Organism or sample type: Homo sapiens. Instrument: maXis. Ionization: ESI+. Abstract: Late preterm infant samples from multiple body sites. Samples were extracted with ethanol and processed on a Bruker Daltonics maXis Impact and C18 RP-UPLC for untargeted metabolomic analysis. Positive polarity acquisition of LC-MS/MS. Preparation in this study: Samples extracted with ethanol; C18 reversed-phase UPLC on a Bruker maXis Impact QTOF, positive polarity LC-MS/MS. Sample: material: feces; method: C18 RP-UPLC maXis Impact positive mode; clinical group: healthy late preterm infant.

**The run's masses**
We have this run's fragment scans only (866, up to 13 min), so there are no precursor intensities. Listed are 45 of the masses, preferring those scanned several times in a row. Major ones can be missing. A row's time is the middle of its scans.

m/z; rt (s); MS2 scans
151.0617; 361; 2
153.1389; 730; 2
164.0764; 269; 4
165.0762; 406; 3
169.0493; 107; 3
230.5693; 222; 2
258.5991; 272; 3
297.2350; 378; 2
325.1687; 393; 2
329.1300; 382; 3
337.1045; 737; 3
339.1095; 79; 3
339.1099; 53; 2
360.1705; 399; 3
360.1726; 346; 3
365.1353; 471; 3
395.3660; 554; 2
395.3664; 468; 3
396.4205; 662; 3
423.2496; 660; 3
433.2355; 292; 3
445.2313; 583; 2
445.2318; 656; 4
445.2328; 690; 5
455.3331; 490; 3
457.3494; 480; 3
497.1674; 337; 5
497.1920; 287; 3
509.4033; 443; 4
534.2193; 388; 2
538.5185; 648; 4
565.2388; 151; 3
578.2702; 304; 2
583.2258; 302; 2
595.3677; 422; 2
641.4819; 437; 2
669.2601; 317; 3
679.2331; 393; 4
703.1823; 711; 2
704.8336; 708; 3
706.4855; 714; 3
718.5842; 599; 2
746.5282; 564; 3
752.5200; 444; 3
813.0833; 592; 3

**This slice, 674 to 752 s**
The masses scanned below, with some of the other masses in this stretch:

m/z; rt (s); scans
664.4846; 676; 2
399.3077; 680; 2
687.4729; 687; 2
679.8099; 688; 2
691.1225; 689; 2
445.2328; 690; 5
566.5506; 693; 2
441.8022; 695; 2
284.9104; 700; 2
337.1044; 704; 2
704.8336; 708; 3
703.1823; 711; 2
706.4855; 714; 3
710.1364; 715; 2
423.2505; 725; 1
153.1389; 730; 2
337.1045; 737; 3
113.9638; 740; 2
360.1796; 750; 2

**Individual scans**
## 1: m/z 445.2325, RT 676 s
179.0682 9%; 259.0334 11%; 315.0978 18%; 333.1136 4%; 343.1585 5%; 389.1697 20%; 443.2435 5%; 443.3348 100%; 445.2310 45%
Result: Tentative composition C20H39NaO7P+.

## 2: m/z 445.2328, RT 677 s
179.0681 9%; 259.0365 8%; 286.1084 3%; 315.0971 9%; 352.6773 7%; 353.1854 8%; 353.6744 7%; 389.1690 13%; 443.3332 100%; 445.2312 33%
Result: Tentative composition C20H39NaO7P+. Much of the strong signal is not assigned to this ion.

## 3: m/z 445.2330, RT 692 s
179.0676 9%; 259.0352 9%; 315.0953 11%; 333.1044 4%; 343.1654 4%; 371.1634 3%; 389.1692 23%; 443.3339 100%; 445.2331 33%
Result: Tentative composition C20H39NaO7P+. Much of the strong signal is not assigned to this ion.

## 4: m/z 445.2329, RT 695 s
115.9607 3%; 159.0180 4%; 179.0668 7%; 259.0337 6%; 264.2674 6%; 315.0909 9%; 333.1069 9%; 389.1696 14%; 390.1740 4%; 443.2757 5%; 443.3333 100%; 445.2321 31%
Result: Tentative composition C20H39NaO7P+. Much of the strong signal is not assigned to this ion.

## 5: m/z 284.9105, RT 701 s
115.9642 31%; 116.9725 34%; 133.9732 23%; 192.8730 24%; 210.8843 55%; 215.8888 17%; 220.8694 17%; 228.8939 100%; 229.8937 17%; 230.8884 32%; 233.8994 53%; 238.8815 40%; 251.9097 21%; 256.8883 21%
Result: Reads as inorganic or metal-containing ion. (p = 0.80)

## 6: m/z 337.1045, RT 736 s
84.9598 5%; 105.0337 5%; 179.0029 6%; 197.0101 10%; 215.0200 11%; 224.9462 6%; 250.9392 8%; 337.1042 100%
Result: Tentative composition C18H18NaO5+. This scan alone may not settle the call.

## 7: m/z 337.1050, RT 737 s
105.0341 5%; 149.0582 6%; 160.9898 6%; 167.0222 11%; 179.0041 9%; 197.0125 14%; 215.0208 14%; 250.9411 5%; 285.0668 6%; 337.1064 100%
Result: Tentative composition C18H18NaO5+. This scan alone may not settle the call.

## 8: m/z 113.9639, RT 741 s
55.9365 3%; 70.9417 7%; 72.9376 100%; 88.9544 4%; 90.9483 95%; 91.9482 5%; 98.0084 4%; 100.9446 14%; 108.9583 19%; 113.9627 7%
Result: Reads as inorganic or metal-containing ion. (p = 0.80)

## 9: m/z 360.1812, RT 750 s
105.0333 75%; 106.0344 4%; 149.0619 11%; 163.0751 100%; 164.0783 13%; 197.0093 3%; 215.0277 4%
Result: Tentatively Di(propylene glycol) dibenzoate, CC(COCC(C)OC(=O)c1ccccc1)OC(=O)c1ccccc1 (C20H22O5, [M+NH4]+). (p = 0.63). Likely class: Benzene and substituted derivatives.
Possible structures for C20H22O5 [M+NH4]+ (probability): 0.63 Di(propylene glycol) dibenzoate, CC(COCC(C)OC(=O)c1ccccc1)OC(=O)c1ccccc1; 0.14 2-(2-benzoyloxypropoxy)propyl benzoate, CC(COC(=O)c1ccccc1)OCC(C)OC(=O)c1ccccc1; 0.06 2-(1-benzoyloxypropan-2-yloxy)propyl benzoate, CC(COC(=O)c1ccccc1)OC(C)COC(=O)c1ccccc1; 0.04 3-(3-benzoyloxypropoxy)propyl benzoate, O=C(OCCCOCCCOC(=O)c1ccccc1)c1ccccc1; 0.13 none of these
Peaks: 163.0751 C10H11O2+; 105.0333 C7H5O+

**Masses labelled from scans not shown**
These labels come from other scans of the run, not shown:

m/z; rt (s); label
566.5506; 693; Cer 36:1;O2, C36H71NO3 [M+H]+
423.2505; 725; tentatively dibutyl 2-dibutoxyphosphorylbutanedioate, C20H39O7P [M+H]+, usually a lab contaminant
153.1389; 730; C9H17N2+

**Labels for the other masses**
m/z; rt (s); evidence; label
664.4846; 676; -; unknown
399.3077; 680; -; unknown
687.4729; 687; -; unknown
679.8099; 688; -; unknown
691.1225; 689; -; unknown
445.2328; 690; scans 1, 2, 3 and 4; tentatively C20H39NaO7P+
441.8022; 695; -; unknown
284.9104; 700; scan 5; probably an inorganic or metal-containing ion
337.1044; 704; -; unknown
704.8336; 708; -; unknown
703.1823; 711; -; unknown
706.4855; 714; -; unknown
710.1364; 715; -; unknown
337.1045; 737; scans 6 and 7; tentatively C18H18NaO5+
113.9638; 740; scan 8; probably an inorganic or metal-containing ion
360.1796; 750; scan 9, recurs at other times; tentatively Di(propylene glycol) dibenzoate, C20H22O5 [M+NH4]+, usually a lab contaminant (perhaps background, or a peak's tail)